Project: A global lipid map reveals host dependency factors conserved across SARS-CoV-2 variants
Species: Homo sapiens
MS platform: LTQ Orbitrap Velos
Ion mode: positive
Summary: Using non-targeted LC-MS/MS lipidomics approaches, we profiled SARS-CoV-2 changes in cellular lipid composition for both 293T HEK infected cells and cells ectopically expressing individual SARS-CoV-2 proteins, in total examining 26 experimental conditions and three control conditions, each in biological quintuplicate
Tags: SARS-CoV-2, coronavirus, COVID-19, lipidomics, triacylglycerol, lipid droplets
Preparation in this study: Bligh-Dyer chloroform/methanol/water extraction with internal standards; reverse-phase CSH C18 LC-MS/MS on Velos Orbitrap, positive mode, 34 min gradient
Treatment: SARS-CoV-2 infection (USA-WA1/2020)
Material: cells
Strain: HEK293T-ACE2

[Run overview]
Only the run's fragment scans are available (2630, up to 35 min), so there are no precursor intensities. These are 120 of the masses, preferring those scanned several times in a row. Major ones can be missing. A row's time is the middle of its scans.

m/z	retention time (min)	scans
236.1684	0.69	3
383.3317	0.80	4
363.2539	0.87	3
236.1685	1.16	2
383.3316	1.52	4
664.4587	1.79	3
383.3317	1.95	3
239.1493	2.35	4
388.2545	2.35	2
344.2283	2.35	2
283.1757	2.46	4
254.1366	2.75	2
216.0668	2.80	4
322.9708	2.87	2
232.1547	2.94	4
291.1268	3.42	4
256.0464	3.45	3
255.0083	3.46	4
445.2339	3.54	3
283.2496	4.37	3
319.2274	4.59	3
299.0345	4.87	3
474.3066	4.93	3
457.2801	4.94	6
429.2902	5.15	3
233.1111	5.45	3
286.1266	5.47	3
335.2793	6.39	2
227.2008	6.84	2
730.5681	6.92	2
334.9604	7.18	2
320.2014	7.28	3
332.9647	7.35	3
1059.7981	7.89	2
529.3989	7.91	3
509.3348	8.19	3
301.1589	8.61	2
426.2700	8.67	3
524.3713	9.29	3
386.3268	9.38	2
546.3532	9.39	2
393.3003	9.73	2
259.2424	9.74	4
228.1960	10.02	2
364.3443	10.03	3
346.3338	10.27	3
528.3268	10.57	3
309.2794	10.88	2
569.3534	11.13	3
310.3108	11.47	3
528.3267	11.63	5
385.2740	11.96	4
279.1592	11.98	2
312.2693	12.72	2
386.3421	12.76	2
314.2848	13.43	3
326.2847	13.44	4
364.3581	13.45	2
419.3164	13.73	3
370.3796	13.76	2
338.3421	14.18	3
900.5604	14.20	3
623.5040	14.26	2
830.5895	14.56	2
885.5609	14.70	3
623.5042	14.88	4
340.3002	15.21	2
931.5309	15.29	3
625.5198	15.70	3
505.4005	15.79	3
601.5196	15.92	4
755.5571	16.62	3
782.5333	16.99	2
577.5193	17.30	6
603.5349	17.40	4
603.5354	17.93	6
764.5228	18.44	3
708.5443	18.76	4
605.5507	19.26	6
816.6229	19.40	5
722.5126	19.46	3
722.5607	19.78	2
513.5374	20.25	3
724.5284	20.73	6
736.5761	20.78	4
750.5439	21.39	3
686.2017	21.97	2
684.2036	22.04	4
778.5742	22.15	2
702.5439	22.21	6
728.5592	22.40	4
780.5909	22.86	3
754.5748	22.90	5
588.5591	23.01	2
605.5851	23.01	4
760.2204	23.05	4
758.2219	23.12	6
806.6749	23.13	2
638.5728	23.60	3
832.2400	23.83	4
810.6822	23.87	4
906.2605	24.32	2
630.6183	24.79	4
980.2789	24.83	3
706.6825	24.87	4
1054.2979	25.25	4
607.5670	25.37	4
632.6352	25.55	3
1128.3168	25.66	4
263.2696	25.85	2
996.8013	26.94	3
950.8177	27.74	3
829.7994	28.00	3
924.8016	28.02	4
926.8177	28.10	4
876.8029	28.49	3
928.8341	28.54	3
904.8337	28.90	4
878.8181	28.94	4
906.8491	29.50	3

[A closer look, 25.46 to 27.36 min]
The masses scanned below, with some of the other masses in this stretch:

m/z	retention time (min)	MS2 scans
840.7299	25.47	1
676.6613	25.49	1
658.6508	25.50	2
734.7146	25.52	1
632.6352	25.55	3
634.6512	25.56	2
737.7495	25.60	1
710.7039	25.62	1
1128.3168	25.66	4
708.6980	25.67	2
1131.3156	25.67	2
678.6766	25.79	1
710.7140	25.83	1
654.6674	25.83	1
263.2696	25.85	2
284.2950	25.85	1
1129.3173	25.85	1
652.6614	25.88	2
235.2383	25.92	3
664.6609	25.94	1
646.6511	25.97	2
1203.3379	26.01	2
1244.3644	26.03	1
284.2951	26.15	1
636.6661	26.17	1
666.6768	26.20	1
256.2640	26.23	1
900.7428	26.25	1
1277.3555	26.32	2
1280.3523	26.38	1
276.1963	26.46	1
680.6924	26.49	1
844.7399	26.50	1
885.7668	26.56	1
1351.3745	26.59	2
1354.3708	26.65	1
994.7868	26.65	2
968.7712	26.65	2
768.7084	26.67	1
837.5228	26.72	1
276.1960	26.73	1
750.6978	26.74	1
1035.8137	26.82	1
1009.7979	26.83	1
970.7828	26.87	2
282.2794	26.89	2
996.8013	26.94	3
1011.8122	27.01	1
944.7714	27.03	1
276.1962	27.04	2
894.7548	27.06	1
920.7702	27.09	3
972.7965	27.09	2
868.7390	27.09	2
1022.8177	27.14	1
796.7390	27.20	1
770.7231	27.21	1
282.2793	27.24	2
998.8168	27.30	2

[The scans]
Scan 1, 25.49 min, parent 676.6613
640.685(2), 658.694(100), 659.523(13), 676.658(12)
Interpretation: Reads as inorganic or metal-containing ion. (p = 0.65)

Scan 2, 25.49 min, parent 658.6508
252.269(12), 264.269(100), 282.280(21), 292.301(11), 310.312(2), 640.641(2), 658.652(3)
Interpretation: Lipid: Cer 18:1;O2/26:1 (C44H85NO3, [M+H-H2O]+). Double-bond positions are not determined.
Peak formulas, by exact mass: 658.652: precursor; 292.301: C20H38N+; 282.280: C18H36NO+; 264.269: C18H34N+; 252.269: C17H34N+

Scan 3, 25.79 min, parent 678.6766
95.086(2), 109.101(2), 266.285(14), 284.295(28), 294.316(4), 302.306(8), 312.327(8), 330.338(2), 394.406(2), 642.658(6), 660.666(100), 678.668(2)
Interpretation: C44H88NO3+; most likely C44H87NO3 as [M+H]+. No structure assigned. (p = 0.99). Likely class: Sphingolipids.
Peak formulas, by exact mass: 660.666: C44H86NO2+ (H2O lost); 642.658: C44H84NO+ (2 H2O lost); 312.327: C20H42NO+; 302.306: C18H40NO2+; 294.316: C20H40N+; 284.295: C18H38NO+; 266.285: C18H36N+

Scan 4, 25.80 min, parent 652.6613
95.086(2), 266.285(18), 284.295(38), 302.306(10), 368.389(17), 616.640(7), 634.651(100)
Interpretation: Cer 42:0;O2, C42H85NO3, [M+H]+ (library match). Sum composition; the individual chains are not resolved. (ceramide).
Peak formulas, by exact mass: 634.651: C42H84NO2+ (H2O lost); 616.640: C42H82NO+ (2 H2O lost); 368.389: C24H50NO+; 302.306: C18H40NO2+; 284.295: C18H38NO+; 266.285: C18H36N+; 95.086: C7H11+

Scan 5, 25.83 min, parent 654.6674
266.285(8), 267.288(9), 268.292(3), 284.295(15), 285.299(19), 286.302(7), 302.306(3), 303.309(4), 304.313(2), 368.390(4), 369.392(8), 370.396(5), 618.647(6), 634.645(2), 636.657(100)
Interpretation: The ion is C42H86NO3+. The selected precursor is its M+2 isotope peak.

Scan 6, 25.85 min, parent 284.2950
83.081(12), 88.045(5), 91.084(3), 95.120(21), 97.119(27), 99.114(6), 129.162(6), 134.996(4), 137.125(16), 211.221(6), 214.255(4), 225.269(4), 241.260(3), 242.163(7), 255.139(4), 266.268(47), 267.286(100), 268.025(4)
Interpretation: Ion formula probably C18H38NO+. Some main peaks are unassigned, so the spectrum may be mixed.

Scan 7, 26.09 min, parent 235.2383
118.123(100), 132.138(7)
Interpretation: Ion formula probably C12H31N2O2+. (p = 0.81).
Peak formulas, by exact mass: 132.138: C7H18NO+; 118.123: C6H16NO+

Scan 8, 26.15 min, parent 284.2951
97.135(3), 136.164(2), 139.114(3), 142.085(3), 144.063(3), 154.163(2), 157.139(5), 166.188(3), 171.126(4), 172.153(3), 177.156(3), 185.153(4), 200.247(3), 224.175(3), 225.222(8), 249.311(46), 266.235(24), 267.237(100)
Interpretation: Ion formula probably C18H38NO+. Some main peaks are unassigned, so the spectrum may be mixed.

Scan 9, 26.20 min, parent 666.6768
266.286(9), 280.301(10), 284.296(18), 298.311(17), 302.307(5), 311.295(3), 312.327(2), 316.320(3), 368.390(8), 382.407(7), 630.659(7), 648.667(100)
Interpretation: A weak lead: Cer 43:0;O2, C43H87NO3, [M+H]+. (p = 0.53).
Peak formulas, by exact mass: 648.667: C43H86NO2+ (H2O lost); 368.390: C24H50NO+; 298.311: C19H40NO+; 284.296: C18H38NO+; 280.301: C19H38N+

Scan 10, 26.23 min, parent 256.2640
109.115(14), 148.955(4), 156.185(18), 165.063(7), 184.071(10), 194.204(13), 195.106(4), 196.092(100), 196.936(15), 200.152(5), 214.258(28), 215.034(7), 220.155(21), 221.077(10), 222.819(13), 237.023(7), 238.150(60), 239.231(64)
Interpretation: Ion formula probably C16H34NO+. A better scan would help confirm this. Some main peaks are unassigned, so the spectrum may be mixed.

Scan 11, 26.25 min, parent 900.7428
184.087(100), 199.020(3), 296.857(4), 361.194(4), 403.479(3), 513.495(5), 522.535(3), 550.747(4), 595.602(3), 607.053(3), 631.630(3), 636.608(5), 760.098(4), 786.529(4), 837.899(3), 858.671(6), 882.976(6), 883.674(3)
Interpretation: The ion is C52H103NO8P+. A better scan would help confirm this.

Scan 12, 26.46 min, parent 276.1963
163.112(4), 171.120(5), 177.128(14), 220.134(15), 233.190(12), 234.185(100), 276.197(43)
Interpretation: The ion is C17H26NO2+. (p = 0.99).
Peak formulas, by exact mass: 276.197: precursor; 234.185: C15H24NO+ (C2H2O lost); 233.190: C16H25O+ (HNCO lost); 220.134: C13H18NO2+ (C4H8 lost); 177.128: C12H17O+ (C5H9NO lost)

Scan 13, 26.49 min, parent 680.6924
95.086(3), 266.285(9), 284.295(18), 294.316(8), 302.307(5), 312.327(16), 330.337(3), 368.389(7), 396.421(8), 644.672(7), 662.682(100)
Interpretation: [M+H]+ of C44H89NO3. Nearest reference: Cer 44:0;O2; the fit is partial. Only the total of carbons and double bonds is known. Compound class: ceramide.
Peak formulas, by exact mass: 662.682: C44H88NO2+ (H2O lost); 644.672: C44H86NO+ (2 H2O lost); 368.389: C24H50NO+; 330.337: C20H44NO2+; 312.327: C20H42NO+; 294.316: C20H40N+; 284.295: C18H38NO+

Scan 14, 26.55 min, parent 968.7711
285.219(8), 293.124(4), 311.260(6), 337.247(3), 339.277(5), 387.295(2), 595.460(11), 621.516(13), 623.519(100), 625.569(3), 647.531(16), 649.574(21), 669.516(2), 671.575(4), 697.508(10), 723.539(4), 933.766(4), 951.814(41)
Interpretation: Ion formula probably C63H102NO6+.
Peak formulas, by exact mass: 697.508: C46H67NO4+•; 649.574: C48H73+; 647.531: C43H69NO3+•; 623.519: C45H67O+; 595.460: C38H61NO4+•

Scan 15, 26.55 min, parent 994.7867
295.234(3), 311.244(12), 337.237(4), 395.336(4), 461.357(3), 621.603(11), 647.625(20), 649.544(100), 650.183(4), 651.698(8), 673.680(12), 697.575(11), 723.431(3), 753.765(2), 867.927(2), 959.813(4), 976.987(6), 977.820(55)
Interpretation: Ion formula probably C65H104NO6+.

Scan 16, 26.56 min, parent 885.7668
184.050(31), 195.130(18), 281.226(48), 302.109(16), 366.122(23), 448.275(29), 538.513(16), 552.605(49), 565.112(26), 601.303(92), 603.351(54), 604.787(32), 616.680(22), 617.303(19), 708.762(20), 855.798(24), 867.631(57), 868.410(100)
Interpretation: Ion formula probably C55H101N2O6+. Another ion of the same compound would help confirm this.

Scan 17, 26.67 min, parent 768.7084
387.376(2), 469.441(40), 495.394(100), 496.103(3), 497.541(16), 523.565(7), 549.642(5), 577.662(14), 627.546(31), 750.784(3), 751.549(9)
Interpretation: Ion formula probably C47H94NO6+. Some main peaks are unassigned, so the spectrum may be mixed.

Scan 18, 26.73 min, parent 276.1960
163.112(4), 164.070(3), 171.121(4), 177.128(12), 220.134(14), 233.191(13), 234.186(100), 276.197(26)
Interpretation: The ion is C17H26NO2+. (p = 0.99).
Peak formulas, by exact mass: 276.197: precursor; 234.186: C15H24NO+ (C2H2O lost); 233.191: C16H25O+ (HNCO lost); 220.134: C13H18NO2+ (C4H8 lost); 177.128: C12H17O+ (C5H9NO lost); 163.112: C11H15O+

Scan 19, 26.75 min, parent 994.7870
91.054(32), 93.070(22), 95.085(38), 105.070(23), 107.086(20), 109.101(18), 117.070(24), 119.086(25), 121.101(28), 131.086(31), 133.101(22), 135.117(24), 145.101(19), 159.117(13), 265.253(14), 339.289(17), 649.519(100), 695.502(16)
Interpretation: Level 3: TG 62:13 | C65H100O6 | [M+NH4]+.
Peak formulas, by exact mass: 695.502: C47H67O4+; 649.519: C43H69O4+; 339.289: C21H39O3+; 265.253: C18H33O+; 159.117: C12H15+; 145.101: C11H13+; 135.117: C10H15+; 133.101: C10H13+; 131.086: C10H11+; 121.101: C9H13+; 119.086: C9H11+; 117.070: C9H9+; 109.101: C8H13+; 107.086: C8H11+; 105.070: C8H9+; 95.085: C7H11+; 93.070: C7H9+; 91.054: C7H7+

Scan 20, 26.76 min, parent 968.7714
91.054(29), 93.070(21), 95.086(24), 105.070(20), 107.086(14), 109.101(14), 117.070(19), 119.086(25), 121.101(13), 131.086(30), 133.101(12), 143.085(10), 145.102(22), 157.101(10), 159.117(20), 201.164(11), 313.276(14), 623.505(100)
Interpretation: Level 3: TG 60:12 | C63H98O6 | [M+NH4]+. Sum composition; the individual chains are not resolved.
Peak formulas, by exact mass: 623.505: C41H67O4+; 201.164: C15H21+; 159.117: C12H15+; 157.101: C12H13+; 145.102: C11H13+; 143.085: C11H11+; 133.101: C10H13+; 131.086: C10H11+; 121.101: C9H13+; 119.086: C9H11+; 117.070: C9H9+; 109.101: C8H13+; 107.086: C8H11+; 105.070: C8H9+; 95.086: C7H11+; 93.070: C7H9+; 91.054: C7H7+

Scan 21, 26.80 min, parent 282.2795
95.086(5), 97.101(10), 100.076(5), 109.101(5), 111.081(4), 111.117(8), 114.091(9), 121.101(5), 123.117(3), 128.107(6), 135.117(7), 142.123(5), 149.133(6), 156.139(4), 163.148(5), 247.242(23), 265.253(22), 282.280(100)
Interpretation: C18H35NO, seen as [M+H]+: FA 18:1 amide. The chain is known only by its carbons and double bonds. Compound class: fatty acid amide.
Peak formulas, by exact mass: 282.280: precursor; 265.253: C18H33O+ (NH3 lost); 247.242: C18H31+ (H2O + NH3 lost); 156.139: C9H18NO+; 149.133: C11H17+; 142.123: C8H16NO+; 135.117: C10H15+; 128.107: C7H14NO+; 123.117: C9H15+; 121.101: C9H13+; 114.091: C6H12NO+; 111.117: C8H15+; 111.081: C7H11O+; 109.101: C8H13+; 100.076: C5H10NO+; 97.101: C7H13+; 95.086: C7H11+

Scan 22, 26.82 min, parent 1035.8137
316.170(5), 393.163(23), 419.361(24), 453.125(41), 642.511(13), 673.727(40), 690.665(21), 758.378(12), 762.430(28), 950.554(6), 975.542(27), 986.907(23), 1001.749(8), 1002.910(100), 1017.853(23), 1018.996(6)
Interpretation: The ion is C67H107N2O6+. Another ion of the same compound would help confirm this.

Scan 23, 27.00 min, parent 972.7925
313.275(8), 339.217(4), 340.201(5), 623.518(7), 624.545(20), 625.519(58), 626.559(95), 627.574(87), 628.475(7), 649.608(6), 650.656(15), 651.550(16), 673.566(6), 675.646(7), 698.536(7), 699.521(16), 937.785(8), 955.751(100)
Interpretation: Ion formula probably C63H104NO6+. The selected precursor is its M+2 isotope peak.

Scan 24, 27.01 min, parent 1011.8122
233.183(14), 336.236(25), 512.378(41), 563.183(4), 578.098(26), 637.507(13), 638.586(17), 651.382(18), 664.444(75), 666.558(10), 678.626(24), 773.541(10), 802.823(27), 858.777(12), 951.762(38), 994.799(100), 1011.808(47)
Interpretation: Ion formula probably C65H107N2O6+. Another ion of the same compound would help confirm this.

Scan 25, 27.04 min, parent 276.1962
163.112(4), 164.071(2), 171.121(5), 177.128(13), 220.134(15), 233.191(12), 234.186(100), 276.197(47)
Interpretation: The ion is C17H26NO2+. (p = 0.99).
Peak formulas, by exact mass: 276.197: precursor; 234.186: C15H24NO+ (C2H2O lost); 233.191: C16H25O+ (HNCO lost); 220.134: C13H18NO2+ (C4H8 lost); 177.128: C12H17O+ (C5H9NO lost)

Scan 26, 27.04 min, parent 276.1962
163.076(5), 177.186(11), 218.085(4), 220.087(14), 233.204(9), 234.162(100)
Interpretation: Ion formula probably C17H26NO2+. (p = 0.86).
Peak formulas, by exact mass: 234.162: C15H22O2+•; 163.076: C10H11O2+

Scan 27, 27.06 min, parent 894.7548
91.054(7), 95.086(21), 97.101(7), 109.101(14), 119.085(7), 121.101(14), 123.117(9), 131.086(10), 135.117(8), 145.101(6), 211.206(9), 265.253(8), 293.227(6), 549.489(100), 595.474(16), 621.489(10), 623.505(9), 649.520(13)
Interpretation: Level 3: TG 54:7 | C57H96O6 | [M+NH4]+.
Peak formulas, by exact mass: 649.520: C43H69O4+; 623.505: C41H67O4+; 621.489: C41H65O4+; 595.474: C39H63O4+; 549.489: C35H65O4+; 293.227: C22H29+; 265.253: C18H33O+; 211.206: C14H27O+; 145.101: C11H13+; 135.117: C10H15+; 131.086: C10H11+; 123.117: C9H15+; 121.101: C9H13+; 119.085: C9H11+; 109.101: C8H13+; 97.101: C7H13+; 95.086: C7H11+; 91.054: C7H7+

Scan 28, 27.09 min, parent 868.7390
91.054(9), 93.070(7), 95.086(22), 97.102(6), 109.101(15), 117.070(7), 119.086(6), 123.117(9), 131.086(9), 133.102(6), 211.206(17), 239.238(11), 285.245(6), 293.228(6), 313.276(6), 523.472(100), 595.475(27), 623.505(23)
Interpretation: triacylglycerol; TG 52:6; C55H94O6; [M+NH4]+. Only the total of carbons and double bonds is known.
Peak formulas, by exact mass: 623.505: C41H67O4+; 595.475: C39H63O4+; 523.472: C33H63O4+; 293.228: C22H29+; 239.238: C16H31O+; 211.206: C14H27O+; 133.102: C10H13+; 131.086: C10H11+; 123.117: C9H15+; 119.086: C9H11+; 117.070: C9H9+; 109.101: C8H13+; 97.102: C7H13+; 95.086: C7H11+; 93.070: C7H9+; 91.054: C7H7+

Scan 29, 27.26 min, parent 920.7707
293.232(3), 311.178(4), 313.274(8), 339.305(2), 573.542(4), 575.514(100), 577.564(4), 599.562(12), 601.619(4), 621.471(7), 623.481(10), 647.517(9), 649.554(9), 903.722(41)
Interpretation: The ion is C59H102NO6+. (p = 1.00). Likely class: Glycerolipids.
Peak formulas, by exact mass: 599.562: C37H75O5+; 573.542: C42H69+; 313.274: C19H37O3+

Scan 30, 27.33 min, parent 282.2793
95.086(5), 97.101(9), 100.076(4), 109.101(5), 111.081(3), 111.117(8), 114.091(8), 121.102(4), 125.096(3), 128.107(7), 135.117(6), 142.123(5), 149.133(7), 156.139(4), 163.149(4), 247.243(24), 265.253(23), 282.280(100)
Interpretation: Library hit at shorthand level: FA 18:1 amide | C18H35NO | [M+H]+. Compound class: fatty acid amide.
Peak formulas, by exact mass: 282.280: precursor; 265.253: C18H33O+ (NH3 lost); 247.243: C18H31+ (H2O + NH3 lost); 156.139: C9H18NO+; 149.133: C11H17+; 142.123: C8H16NO+; 135.117: C10H15+; 128.107: C7H14NO+; 125.096: C8H13O+; 121.102: C9H13+; 114.091: C6H12NO+; 111.117: C8H15+; 111.081: C7H11O+; 109.101: C8H13+; 100.076: C5H10NO+; 97.101: C7H13+; 95.086: C7H11+

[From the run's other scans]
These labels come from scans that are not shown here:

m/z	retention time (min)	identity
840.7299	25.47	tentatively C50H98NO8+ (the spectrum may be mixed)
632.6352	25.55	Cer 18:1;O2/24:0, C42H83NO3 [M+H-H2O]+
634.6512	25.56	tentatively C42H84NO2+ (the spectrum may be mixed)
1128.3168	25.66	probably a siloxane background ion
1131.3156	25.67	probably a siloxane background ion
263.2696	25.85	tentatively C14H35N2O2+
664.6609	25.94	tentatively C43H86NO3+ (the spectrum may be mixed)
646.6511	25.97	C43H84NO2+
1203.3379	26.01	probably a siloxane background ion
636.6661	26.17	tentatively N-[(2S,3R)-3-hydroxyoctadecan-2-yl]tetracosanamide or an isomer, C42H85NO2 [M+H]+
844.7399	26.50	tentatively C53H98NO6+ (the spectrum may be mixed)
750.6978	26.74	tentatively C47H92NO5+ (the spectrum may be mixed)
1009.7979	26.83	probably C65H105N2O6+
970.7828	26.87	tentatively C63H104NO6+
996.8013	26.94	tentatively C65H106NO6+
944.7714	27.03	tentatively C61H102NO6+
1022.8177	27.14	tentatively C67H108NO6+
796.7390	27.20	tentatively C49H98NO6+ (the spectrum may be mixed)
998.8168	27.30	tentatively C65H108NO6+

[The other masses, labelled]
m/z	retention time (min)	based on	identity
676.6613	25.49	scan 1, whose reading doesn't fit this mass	unknown
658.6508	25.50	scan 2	Cer 18:1;O2/26:1, C44H85NO3 [M+H-H2O]+
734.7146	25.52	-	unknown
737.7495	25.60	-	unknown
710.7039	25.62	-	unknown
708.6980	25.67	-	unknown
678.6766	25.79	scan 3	probably C44H87NO3 [M+H]+
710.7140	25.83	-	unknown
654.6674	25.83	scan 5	perhaps an isotope peak of C42H86NO3+
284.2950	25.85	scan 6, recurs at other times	tentatively C18H38NO+ (the spectrum may be mixed) (perhaps background, or a peak's tail)
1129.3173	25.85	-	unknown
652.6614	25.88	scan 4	putatively Cer 42:0;O2, C42H85NO3 [M+H]+
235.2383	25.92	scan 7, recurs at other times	tentatively C12H31N2O2+ (perhaps background, or a peak's tail)
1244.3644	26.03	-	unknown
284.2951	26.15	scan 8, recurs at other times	tentatively C18H38NO+ (the spectrum may be mixed) (perhaps background, or a peak's tail)
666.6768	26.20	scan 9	tentatively Cer 43:0;O2, C43H87NO3 [M+H]+
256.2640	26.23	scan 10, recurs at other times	tentatively C16H34NO+ (the spectrum may be mixed) (perhaps background, or a peak's tail)
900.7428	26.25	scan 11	probably C52H103NO8P+
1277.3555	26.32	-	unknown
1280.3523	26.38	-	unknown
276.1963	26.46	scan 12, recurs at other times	C17H26NO2+ (perhaps background, or a peak's tail)
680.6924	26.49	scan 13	tentatively Cer 44:0;O2 or an isomer, C44H89NO3 [M+H]+
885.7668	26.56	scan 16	tentatively C55H101N2O6+
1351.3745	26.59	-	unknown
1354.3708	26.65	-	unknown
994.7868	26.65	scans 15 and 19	TG 62:13, C65H100O6 [M+NH4]+
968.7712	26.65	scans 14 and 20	TG 60:12, C63H98O6 [M+NH4]+
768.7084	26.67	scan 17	tentatively C47H94NO6+ (the spectrum may be mixed)
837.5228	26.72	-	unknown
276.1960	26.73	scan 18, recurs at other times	C17H26NO2+ (perhaps background, or a peak's tail)
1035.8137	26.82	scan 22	probably C67H107N2O6+
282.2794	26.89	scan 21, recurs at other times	putatively FA 18:1 amide, C18H35NO [M+H]+, usually a lab contaminant (perhaps background, or a peak's tail)
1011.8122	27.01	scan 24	tentatively C65H107N2O6+
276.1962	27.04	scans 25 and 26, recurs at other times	C17H26NO2+ (perhaps background, or a peak's tail)
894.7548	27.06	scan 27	TG 54:7, C57H96O6 [M+NH4]+
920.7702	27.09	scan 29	C59H102NO6+
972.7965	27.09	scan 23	perhaps an isotope peak of C63H104NO6+
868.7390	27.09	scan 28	TG 52:6, C55H94O6 [M+NH4]+
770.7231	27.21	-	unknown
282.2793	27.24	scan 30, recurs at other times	putatively FA 18:1 amide, C18H35NO [M+H]+, usually a lab contaminant (perhaps background, or a peak's tail)